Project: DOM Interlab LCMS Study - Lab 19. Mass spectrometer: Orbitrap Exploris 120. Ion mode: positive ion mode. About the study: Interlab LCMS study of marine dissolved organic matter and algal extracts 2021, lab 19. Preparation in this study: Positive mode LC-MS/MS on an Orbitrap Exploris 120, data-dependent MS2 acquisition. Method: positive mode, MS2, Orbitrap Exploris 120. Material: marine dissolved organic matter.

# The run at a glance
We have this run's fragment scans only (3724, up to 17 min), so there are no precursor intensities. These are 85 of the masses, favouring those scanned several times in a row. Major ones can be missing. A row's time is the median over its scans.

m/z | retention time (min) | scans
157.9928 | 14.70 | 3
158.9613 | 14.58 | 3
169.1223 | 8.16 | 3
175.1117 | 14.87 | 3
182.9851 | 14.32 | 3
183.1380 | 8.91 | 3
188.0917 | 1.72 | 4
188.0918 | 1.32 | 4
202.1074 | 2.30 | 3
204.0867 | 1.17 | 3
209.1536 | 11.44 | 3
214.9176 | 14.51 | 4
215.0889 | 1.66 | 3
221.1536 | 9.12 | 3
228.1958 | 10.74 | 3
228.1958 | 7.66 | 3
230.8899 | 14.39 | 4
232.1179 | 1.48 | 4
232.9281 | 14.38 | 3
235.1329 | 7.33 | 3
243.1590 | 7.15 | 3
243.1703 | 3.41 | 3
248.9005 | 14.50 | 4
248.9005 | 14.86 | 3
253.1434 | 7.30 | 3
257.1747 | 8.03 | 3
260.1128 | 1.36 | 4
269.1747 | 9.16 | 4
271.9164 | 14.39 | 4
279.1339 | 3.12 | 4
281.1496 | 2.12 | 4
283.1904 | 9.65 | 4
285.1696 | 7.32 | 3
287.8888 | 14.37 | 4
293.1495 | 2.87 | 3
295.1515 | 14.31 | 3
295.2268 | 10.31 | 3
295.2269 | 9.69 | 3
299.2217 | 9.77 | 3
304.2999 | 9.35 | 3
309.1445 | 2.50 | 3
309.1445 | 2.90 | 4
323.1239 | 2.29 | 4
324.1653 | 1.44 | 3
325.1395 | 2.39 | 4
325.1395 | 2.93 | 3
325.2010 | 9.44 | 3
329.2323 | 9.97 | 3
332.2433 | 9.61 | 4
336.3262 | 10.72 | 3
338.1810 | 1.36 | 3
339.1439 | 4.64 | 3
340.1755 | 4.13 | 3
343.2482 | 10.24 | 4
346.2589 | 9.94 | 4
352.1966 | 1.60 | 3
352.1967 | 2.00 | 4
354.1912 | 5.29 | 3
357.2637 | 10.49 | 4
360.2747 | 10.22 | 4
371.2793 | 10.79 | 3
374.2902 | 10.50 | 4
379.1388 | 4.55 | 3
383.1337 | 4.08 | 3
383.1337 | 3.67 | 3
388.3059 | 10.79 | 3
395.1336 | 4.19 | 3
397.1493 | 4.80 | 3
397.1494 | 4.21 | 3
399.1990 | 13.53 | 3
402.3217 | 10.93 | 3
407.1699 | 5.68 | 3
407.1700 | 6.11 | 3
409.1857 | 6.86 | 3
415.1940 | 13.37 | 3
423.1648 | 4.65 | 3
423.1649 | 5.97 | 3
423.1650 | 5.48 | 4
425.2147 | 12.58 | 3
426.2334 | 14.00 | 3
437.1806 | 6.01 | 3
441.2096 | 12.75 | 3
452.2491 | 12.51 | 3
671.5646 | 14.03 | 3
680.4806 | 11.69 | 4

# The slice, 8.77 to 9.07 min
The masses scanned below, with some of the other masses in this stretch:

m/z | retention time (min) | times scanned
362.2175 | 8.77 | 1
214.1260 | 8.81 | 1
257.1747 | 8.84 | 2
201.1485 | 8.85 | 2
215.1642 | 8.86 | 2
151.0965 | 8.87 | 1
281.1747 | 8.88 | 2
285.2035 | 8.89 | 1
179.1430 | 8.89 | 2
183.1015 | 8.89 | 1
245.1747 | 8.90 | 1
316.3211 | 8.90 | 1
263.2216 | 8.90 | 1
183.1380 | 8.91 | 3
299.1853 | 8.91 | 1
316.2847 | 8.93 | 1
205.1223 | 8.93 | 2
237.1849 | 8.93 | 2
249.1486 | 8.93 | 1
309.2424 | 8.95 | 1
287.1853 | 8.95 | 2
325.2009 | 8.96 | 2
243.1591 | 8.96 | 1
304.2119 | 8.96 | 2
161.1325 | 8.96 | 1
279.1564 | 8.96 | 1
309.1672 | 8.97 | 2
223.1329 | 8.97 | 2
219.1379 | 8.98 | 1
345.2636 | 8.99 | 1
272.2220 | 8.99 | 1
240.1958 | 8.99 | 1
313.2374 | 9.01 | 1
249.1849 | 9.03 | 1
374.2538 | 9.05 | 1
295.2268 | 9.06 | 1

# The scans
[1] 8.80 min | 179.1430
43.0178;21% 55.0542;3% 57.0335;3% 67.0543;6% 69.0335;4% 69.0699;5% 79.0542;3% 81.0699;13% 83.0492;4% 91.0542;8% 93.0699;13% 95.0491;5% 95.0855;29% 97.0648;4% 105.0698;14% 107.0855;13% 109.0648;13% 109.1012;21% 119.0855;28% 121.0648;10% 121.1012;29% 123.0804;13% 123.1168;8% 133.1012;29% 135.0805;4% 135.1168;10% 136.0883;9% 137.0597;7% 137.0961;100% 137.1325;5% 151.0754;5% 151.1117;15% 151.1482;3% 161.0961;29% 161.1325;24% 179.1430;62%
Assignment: Composition C12H19O+; not identified further. Estimated probability 1.00.
Annotated peaks:
  179.1430 = C12H19O+ (precursor)
  161.1325 = C12H17+
  151.1117 = C10H15O+
  137.1325 = C10H17+
  135.1168 = C10H15+
  133.1012 = C10H13+
  123.1168 = C9H15+
  121.0648 = C8H9O+
  119.0855 = C9H11+
  109.1012 = C8H13+
  109.0648 = C7H9O+
  107.0855 = C8H11+
  105.0698 = C8H9+
  97.0648 = C6H9O+
  95.0855 = C7H11+
  95.0491 = C6H7O+
  93.0699 = C7H9+
  91.0542 = C7H7+
  81.0699 = C6H9+
  69.0699 = C5H9+
  67.0543 = C5H7+
  43.0178 = C2H3O+

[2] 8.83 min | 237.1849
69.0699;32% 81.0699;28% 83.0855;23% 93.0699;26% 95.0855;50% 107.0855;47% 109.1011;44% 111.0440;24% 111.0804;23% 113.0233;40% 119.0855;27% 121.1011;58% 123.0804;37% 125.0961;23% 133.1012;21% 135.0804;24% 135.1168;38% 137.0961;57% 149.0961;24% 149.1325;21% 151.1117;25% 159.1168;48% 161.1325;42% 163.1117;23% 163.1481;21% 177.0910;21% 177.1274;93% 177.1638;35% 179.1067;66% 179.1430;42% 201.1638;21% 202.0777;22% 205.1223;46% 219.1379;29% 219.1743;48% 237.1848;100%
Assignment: Composition C15H25O2+; not identified further. Estimated probability 1.00.
Annotated peaks:
  237.1848 = C15H25O2+ (precursor)
  219.1743 = C15H23O+
  201.1638 = C15H21+
  179.1430 = C12H19O+
  179.1067 = C11H15O2+
  177.1638 = C13H21+
  177.1274 = C12H17O+
  163.1481 = C12H19+
  163.1117 = C11H15O+
  161.1325 = C12H17+
  159.1168 = C12H15+
  151.1117 = C10H15O+
  149.1325 = C11H17+
  149.0961 = C10H13O+
  135.1168 = C10H15+
  135.0804 = C9H11O+
  133.1012 = C10H13+
  125.0961 = C8H13O+
  119.0855 = C9H11+
  111.0804 = C7H11O+
  111.0440 = C6H7O2+
  109.1011 = C8H13+
  107.0855 = C8H11+
  95.0855 = C7H11+
  93.0699 = C7H9+
  83.0855 = C6H11+
  81.0699 = C6H9+
  69.0699 = C5H9+

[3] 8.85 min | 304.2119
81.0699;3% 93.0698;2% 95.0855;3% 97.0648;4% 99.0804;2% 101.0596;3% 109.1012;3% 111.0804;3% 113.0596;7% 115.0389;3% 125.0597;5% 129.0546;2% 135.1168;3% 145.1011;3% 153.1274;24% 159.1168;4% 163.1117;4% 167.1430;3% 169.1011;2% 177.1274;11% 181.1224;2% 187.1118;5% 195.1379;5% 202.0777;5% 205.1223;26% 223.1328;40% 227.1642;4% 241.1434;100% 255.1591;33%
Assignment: C15H30NO5+; most likely C15H26O5 as [M+NH4]+. No structure assigned. Estimated probability 0.98.
Annotated peaks:
  255.1591 = C14H23O4+
  241.1434 = C13H21O4+
  223.1328 = C13H19O3+
  205.1223 = C13H17O2+
  195.1379 = C12H19O2+
  187.1118 = C13H15O+
  177.1274 = C12H17O+
  163.1117 = C11H15O+
  153.1274 = C10H17O+
  125.0597 = C7H9O2+
  113.0596 = C6H9O2+

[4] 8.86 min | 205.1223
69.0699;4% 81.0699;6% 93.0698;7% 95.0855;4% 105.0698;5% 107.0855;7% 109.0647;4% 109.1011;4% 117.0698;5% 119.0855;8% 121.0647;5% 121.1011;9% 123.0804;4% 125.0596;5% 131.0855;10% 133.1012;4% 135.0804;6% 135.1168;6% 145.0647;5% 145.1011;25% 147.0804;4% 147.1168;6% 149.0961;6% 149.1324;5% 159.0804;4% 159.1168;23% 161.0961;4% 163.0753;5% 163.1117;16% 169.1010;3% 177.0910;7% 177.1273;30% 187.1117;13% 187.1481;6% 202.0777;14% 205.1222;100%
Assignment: Composition C13H17O2+; not identified further. Estimated probability 1.00.
Annotated peaks:
  205.1222 = C13H17O2+ (precursor)
  187.1117 = C13H15O+
  177.1273 = C12H17O+
  177.0910 = C11H13O2+
  169.1010 = C13H13+
  163.1117 = C11H15O+
  163.0753 = C10H11O2+
  161.0961 = C11H13O+
  159.1168 = C12H15+
  159.0804 = C11H11O+
  149.1324 = C11H17+
  149.0961 = C10H13O+
  147.1168 = C11H15+
  147.0804 = C10H11O+
  145.1011 = C11H13+
  145.0647 = C10H9O+
  135.1168 = C10H15+
  135.0804 = C9H11O+
  133.1012 = C10H13+
  131.0855 = C10H11+
  125.0596 = C7H9O2+
  121.0647 = C8H9O+
  119.0855 = C9H11+
  117.0698 = C9H9+
  109.1011 = C8H13+
  109.0647 = C7H9O+
  107.0855 = C8H11+
  105.0698 = C8H9+
  95.0855 = C7H11+
  93.0698 = C7H9+
  81.0699 = C6H9+
  69.0699 = C5H9+

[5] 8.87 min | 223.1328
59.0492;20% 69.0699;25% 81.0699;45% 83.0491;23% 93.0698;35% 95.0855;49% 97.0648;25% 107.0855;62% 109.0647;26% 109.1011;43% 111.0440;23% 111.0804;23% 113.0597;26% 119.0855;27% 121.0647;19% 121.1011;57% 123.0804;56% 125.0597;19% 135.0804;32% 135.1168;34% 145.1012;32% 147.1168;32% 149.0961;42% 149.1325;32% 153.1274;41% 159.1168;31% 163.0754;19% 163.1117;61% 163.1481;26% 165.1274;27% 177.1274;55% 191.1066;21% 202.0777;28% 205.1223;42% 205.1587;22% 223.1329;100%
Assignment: Composition C13H19O3+; not identified further. Estimated probability 1.00.
Annotated peaks:
  223.1329 = C13H19O3+ (precursor)
  205.1223 = C13H17O2+
  191.1066 = C12H15O2+
  177.1274 = C12H17O+
  165.1274 = C11H17O+
  163.1117 = C11H15O+
  163.0754 = C10H11O2+
  159.1168 = C12H15+
  153.1274 = C10H17O+
  149.1325 = C11H17+
  149.0961 = C10H13O+
  147.1168 = C11H15+
  145.1012 = C11H13+
  135.1168 = C10H15+
  135.0804 = C9H11O+
  125.0597 = C7H9O2+
  121.0647 = C8H9O+
  119.0855 = C9H11+
  113.0597 = C6H9O2+
  111.0804 = C7H11O+
  111.0440 = C6H7O2+
  109.1011 = C8H13+
  109.0647 = C7H9O+
  107.0855 = C8H11+
  97.0648 = C6H9O+
  95.0855 = C7H11+
  93.0698 = C7H9+
  83.0491 = C5H7O+
  81.0699 = C6H9+
  69.0699 = C5H9+
  59.0492 = C3H7O+

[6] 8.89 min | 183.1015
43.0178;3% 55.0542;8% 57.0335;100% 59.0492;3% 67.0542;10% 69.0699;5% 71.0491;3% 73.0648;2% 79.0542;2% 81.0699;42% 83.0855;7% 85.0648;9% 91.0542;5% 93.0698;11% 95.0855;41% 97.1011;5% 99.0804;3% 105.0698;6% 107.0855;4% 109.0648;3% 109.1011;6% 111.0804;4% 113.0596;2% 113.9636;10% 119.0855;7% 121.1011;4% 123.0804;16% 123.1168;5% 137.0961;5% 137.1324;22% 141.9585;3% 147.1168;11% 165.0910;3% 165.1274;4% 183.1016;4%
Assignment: C10H15O3+; most likely C10H14O3 as [M+H]+. No structure assigned. Estimated probability 0.90.
Annotated peaks:
  183.1016 = C10H15O3+ (precursor)
  119.0855 = C9H11+
  111.0804 = C7H11O+
  109.1011 = C8H13+
  105.0698 = C8H9+
  97.1011 = C7H13+
  95.0855 = C7H11+
  93.0698 = C7H9+
  91.0542 = C7H7+
  85.0648 = C5H9O+
  83.0855 = C6H11+
  81.0699 = C6H9+
  69.0699 = C5H9+
  67.0542 = C5H7+
  57.0335 = C3H5O+
  55.0542 = C4H7+

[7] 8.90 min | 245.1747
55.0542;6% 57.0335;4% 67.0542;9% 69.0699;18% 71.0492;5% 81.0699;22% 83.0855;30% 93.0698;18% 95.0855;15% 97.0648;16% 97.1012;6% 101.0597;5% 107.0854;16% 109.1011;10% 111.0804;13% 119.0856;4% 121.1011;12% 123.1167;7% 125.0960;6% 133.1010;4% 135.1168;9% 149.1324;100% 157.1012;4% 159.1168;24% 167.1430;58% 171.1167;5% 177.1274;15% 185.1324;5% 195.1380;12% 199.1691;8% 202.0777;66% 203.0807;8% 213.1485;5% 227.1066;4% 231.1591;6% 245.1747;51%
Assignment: C13H25O4+; most likely C13H24O4 as [M+H]+. No structure assigned. Estimated probability 0.96.
Annotated peaks:
  245.1747 = C13H25O4+ (precursor)
  231.1591 = C12H23O4+
  213.1485 = C12H21O3+
  199.1691 = C12H23O2+
  195.1380 = C12H19O2+
  177.1274 = C12H17O+
  167.1430 = C11H19O+
  159.1168 = C12H15+
  157.1012 = C12H13+
  149.1324 = C11H17+
  135.1168 = C10H15+
  133.1010 = C10H13+
  125.0960 = C8H13O+
  123.1167 = C9H15+
  119.0856 = C9H11+
  111.0804 = C7H11O+
  109.1011 = C8H13+
  107.0854 = C8H11+
  101.0597 = C5H9O2+
  97.1012 = C7H13+
  97.0648 = C6H9O+
  95.0855 = C7H11+
  93.0698 = C7H9+
  83.0855 = C6H11+
  81.0699 = C6H9+
  71.0492 = C4H7O+
  69.0699 = C5H9+
  67.0542 = C5H7+
  57.0335 = C3H5O+
  55.0542 = C4H7+
Candidates for C13H24O4 [M+H]+, with the chance of each:
  12-methoxy-12-oxododecanoic acid, COC(=O)CCCCCCCCCCC(=O)O, p=8%
  Brassylic acid, O=C(O)CCCCCCCCCCCC(=O)O, p=3%
  not listed, p=89%

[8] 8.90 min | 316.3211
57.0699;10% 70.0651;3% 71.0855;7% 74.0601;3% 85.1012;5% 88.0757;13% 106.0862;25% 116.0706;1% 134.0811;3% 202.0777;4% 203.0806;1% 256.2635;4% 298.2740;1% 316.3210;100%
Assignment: Composition C19H42NO2+; not identified further. Estimated probability 1.00.
Annotated peaks:
  316.3210 = C19H42NO2+ (precursor)
  256.2635 = C16H34NO+
  85.1012 = C6H13+
  71.0855 = C5H11+
  57.0699 = C4H9+

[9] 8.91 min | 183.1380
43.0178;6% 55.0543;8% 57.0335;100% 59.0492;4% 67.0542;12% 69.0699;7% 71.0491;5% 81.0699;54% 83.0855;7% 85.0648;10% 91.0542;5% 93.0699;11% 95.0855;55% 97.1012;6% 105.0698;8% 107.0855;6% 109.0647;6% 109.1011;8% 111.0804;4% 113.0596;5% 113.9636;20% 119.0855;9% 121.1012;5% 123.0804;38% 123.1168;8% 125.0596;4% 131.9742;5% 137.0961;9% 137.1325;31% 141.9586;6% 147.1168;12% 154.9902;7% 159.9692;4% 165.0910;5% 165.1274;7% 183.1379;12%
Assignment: Composition C11H19O2+; not identified further. Estimated probability 1.00.
Annotated peaks:
  183.1379 = C11H19O2+ (precursor)
  165.1274 = C11H17O+
  147.1168 = C11H15+
  137.1325 = C10H17+
  125.0596 = C7H9O2+
  123.1168 = C9H15+
  119.0855 = C9H11+
  113.0596 = C6H9O2+
  109.1011 = C8H13+
  109.0647 = C7H9O+
  107.0855 = C8H11+
  105.0698 = C8H9+
  97.1012 = C7H13+
  95.0855 = C7H11+
  93.0699 = C7H9+
  91.0542 = C7H7+
  85.0648 = C5H9O+
  83.0855 = C6H11+
  81.0699 = C6H9+
  71.0491 = C4H7O+
  69.0699 = C5H9+
  67.0542 = C5H7+
  59.0492 = C3H7O+
  57.0335 = C3H5O+
  55.0543 = C4H7+
  43.0178 = C2H3O+

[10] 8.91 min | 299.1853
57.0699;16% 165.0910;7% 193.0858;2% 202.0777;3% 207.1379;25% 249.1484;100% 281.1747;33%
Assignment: Composition C16H27O5+; not identified further. Estimated probability 1.00.
Annotated peaks:
  281.1747 = C16H25O4+
  249.1484 = C15H21O3+
  207.1379 = C13H19O2+
  165.0910 = C10H13O2+
  57.0699 = C4H9+

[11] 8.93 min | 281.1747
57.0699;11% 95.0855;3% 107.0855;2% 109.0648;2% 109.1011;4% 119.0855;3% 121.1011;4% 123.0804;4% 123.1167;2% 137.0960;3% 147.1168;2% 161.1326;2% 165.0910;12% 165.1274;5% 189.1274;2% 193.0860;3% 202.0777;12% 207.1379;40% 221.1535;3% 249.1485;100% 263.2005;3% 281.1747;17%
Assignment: Level 3: related to the [M+H]+ ion of Methyl jasmonate, CCC=CCC1C(=O)CCC1CC(=O)OC, with +C3H4O (+56.0262 Da). That gives C16H24O4 ([M+H]+). The link is tentative.
Annotated peaks:
  281.1747 = C16H25O4+ (precursor)
  249.1485 = C15H21O3+
  221.1535 = C14H21O2+
  207.1379 = C13H19O2+
  193.0860 = C11H13O3+
  189.1274 = C13H17O+
  165.1274 = C11H17O+
  165.0910 = C10H13O2+
  161.1326 = C12H17+
  147.1168 = C11H15+
  123.1167 = C9H15+
  119.0855 = C9H11+
  109.1011 = C8H13+
  109.0648 = C7H9O+
  107.0855 = C8H11+
  95.0855 = C7H11+
  57.0699 = C4H9+

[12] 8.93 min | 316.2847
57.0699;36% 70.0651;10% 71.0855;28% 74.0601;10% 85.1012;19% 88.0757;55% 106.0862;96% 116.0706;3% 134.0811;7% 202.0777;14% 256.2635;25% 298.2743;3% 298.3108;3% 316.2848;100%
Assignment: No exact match. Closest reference: Thr-C14:0, CCCCCCCCCCCCCC(=O)NC(C(=O)O)C(C)O ([M+H]+ 330.2639), shifted by -13.9793 (+H2 -O). So [M+H]+ of C18H37NO3. Treat the relationship as a lead only.
Annotated peaks:
  316.2848 = C18H38NO3+ (precursor)
  298.2743 = C18H36NO2+
  106.0862 = C4H12NO2+
  88.0757 = C4H10NO+
  85.1012 = C6H13+
  74.0601 = C3H8NO+
  71.0855 = C5H11+
  70.0651 = C4H8N+
  57.0699 = C4H9+

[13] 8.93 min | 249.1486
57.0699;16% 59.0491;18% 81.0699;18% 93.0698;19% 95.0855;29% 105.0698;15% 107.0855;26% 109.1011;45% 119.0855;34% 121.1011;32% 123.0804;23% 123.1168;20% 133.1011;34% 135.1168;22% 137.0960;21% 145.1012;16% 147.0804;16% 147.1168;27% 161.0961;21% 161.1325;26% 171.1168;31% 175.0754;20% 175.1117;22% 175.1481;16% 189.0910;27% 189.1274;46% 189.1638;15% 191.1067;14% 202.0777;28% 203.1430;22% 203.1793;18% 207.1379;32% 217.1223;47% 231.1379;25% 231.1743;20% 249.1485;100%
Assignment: Composition C15H21O3+; not identified further. Estimated probability 1.00.
Annotated peaks:
  249.1485 = C15H21O3+ (precursor)
  231.1379 = C15H19O2+
  217.1223 = C14H17O2+
  207.1379 = C13H19O2+
  203.1430 = C14H19O+
  191.1067 = C12H15O2+
  189.1274 = C13H17O+
  189.0910 = C12H13O2+
  175.1481 = C13H19+
  175.1117 = C12H15O+
  175.0754 = C11H11O2+
  171.1168 = C13H15+
  161.1325 = C12H17+
  161.0961 = C11H13O+
  147.1168 = C11H15+
  147.0804 = C10H11O+
  145.1012 = C11H13+
  135.1168 = C10H15+
  133.1011 = C10H13+
  123.1168 = C9H15+
  119.0855 = C9H11+
  109.1011 = C8H13+
  107.0855 = C8H11+
  105.0698 = C8H9+
  95.0855 = C7H11+
  93.0698 = C7H9+
  81.0699 = C6H9+
  59.0491 = C3H7O+
  57.0699 = C4H9+

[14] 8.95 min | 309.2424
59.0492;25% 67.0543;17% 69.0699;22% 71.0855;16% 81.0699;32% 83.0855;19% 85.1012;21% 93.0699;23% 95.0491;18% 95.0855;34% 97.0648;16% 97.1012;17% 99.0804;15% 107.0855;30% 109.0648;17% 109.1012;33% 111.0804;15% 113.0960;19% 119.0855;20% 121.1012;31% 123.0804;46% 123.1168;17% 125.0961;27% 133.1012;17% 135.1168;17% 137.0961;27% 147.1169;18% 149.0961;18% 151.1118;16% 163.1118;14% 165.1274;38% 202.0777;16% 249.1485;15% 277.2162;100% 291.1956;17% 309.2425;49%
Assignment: Composition C19H33O3+; not identified further. Estimated probability 1.00.
Annotated peaks:
  309.2425 = C19H33O3+ (precursor)
  277.2162 = C18H29O2+
  165.1274 = C11H17O+
  163.1118 = C11H15O+
  151.1118 = C10H15O+
  149.0961 = C10H13O+
  147.1169 = C11H15+
  135.1168 = C10H15+
  133.1012 = C10H13+
  125.0961 = C8H13O+
  123.1168 = C9H15+
  119.0855 = C9H11+
  113.0960 = C7H13O+
  111.0804 = C7H11O+
  109.1012 = C8H13+
  109.0648 = C7H9O+
  107.0855 = C8H11+
  99.0804 = C6H11O+
  97.1012 = C7H13+
  97.0648 = C6H9O+
  95.0855 = C7H11+
  95.0491 = C6H7O+
  93.0699 = C7H9+
  85.1012 = C6H13+
  83.0855 = C6H11+
  81.0699 = C6H9+
  71.0855 = C5H11+
  69.0699 = C5H9+
  67.0543 = C5H7+
  59.0492 = C3H7O+

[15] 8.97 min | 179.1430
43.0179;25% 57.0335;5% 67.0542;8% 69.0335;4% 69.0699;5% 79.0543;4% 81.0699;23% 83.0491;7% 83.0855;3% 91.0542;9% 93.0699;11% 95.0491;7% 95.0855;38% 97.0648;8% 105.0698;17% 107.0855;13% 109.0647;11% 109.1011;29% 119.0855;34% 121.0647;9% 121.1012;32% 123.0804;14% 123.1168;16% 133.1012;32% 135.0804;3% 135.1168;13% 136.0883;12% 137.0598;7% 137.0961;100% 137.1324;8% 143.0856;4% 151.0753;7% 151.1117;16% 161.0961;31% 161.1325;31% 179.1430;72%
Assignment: Composition C12H19O+; not identified further. Estimated probability 1.00.
Annotated peaks:
  179.1430 = C12H19O+ (precursor)
  161.1325 = C12H17+
  151.1117 = C10H15O+
  137.1324 = C10H17+
  136.0883 = C9H12O+•
  135.1168 = C10H15+
  133.1012 = C10H13+
  123.1168 = C9H15+
  121.0647 = C8H9O+
  119.0855 = C9H11+
  109.1011 = C8H13+
  109.0647 = C7H9O+
  107.0855 = C8H11+
  105.0698 = C8H9+
  97.0648 = C6H9O+
  95.0855 = C7H11+
  95.0491 = C6H7O+
  93.0699 = C7H9+
  91.0542 = C7H7+
  83.0491 = C5H7O+
  81.0699 = C6H9+
  69.0699 = C5H9+
  69.0335 = C4H5O+
  67.0542 = C5H7+
  57.0335 = C3H5O+
  43.0179 = C2H3O+

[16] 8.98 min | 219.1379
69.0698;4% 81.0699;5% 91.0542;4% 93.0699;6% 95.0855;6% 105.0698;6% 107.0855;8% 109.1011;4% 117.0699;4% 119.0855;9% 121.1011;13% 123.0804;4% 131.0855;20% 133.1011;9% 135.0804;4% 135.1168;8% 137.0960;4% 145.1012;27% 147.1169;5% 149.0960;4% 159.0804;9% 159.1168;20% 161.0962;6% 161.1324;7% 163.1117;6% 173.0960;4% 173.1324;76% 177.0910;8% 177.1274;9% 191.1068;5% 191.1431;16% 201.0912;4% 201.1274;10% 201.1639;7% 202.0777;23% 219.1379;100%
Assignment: Composition C14H19O2+; not identified further. Estimated probability 1.00.
Annotated peaks:
  219.1379 = C14H19O2+ (precursor)
  201.1274 = C14H17O+
  191.1431 = C13H19O+
  191.1068 = C12H15O2+
  177.1274 = C12H17O+
  177.0910 = C11H13O2+
  173.1324 = C13H17+
  173.0960 = C12H13O+
  163.1117 = C11H15O+
  161.1324 = C12H17+
  161.0962 = C11H13O+
  159.1168 = C12H15+
  159.0804 = C11H11O+
  149.0960 = C10H13O+
  147.1169 = C11H15+
  145.1012 = C11H13+
  135.1168 = C10H15+
  135.0804 = C9H11O+
  133.1011 = C10H13+
  131.0855 = C10H11+
  119.0855 = C9H11+
  117.0699 = C9H9+
  109.1011 = C8H13+
  107.0855 = C8H11+
  105.0698 = C8H9+
  95.0855 = C7H11+
  93.0699 = C7H9+
  91.0542 = C7H7+
  81.0699 = C6H9+
  69.0698 = C5H9+

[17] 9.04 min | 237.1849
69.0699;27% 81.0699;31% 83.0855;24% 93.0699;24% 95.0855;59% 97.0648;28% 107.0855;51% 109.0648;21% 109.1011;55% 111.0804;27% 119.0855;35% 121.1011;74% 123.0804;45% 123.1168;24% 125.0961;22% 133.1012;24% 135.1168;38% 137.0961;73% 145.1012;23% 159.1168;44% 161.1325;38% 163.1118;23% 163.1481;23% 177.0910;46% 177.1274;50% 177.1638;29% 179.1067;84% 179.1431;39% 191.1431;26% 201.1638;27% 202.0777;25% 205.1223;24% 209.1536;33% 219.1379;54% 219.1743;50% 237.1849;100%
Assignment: Composition C15H25O2+; not identified further. Estimated probability 1.00.
Annotated peaks:
  237.1849 = C15H25O2+ (precursor)
  219.1743 = C15H23O+
  209.1536 = C13H21O2+
  201.1638 = C15H21+
  191.1431 = C13H19O+
  179.1431 = C12H19O+
  179.1067 = C11H15O2+
  177.1638 = C13H21+
  177.1274 = C12H17O+
  163.1481 = C12H19+
  163.1118 = C11H15O+
  161.1325 = C12H17+
  159.1168 = C12H15+
  135.1168 = C10H15+
  133.1012 = C10H13+
  125.0961 = C8H13O+
  123.1168 = C9H15+
  119.0855 = C9H11+
  111.0804 = C7H11O+
  109.1011 = C8H13+
  109.0648 = C7H9O+
  107.0855 = C8H11+
  97.0648 = C6H9O+
  95.0855 = C7H11+
  93.0699 = C7H9+
  83.0855 = C6H11+
  81.0699 = C6H9+
  69.0699 = C5H9+

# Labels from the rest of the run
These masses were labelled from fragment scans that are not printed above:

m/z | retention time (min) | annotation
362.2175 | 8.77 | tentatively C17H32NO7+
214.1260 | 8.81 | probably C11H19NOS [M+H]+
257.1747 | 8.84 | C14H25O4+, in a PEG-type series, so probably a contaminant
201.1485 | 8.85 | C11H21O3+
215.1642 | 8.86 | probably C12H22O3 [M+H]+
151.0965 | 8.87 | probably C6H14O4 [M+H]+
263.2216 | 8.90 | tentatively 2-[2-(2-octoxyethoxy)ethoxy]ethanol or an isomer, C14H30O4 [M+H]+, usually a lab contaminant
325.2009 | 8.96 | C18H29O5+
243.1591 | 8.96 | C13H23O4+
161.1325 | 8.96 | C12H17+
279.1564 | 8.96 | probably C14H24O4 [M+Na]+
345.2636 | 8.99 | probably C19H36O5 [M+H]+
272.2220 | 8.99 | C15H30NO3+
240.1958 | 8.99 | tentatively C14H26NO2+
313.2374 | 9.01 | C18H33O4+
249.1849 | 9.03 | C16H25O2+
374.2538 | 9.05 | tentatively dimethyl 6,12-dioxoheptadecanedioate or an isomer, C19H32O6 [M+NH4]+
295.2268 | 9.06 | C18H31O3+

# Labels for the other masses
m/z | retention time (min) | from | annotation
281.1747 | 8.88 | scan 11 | probably C16H24O4 [M+H]+
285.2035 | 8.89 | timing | probably [M+Na]+ of the molecule that gives 263.2216 (tentatively 2-[2-(2-octoxyethoxy)ethoxy]ethanol or an isomer), usually a lab contaminant
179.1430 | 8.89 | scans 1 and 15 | C12H19O+
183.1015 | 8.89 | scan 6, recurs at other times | probably C10H14O3 [M+H]+ (perhaps background, or a peak's tail)
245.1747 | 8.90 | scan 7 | probably C13H24O4 [M+H]+
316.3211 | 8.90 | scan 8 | C19H42NO2+
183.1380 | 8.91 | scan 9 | C11H19O2+
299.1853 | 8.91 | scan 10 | C16H27O5+
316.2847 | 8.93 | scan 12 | probably C18H37NO3 [M+H]+
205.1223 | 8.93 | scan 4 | C13H17O2+
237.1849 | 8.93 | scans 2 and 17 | C15H25O2+
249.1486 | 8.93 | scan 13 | C15H21O3+
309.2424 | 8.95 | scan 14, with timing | probably [M+H-2H2O]+ of the molecule that gives 345.2636 (C19H36O5)
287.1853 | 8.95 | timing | probably [M+H]+ of the molecule that gives 304.2119 (C15H26O5)
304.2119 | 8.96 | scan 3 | probably C15H26O5 [M+NH4]+
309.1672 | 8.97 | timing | probably [M+Na]+ of the molecule that gives 304.2119 (C15H26O5)
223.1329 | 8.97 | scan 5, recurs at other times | C13H19O3+ (perhaps background, or a peak's tail)
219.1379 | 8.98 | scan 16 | C14H19O2+

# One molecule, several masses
- At 8.90 min, 2 masses probably come from one molecule, tentatively 2-[2-(2-octoxyethoxy)ethoxy]ethanol or an isomer (C14H30O4), usually a lab contaminant: 263.2216 [M+H]+ and 285.2035 [M+Na]+.
- At 8.96 min, 3 masses probably come from one molecule, C15H26O5: 304.2119 [M+NH4]+, 287.1853 [M+H]+ and 309.1672 [M+Na]+.
- At 8.99 min, 2 masses probably come from one molecule, C19H36O5: 345.2636 [M+H]+ and 309.2424 [M+H-2H2O]+.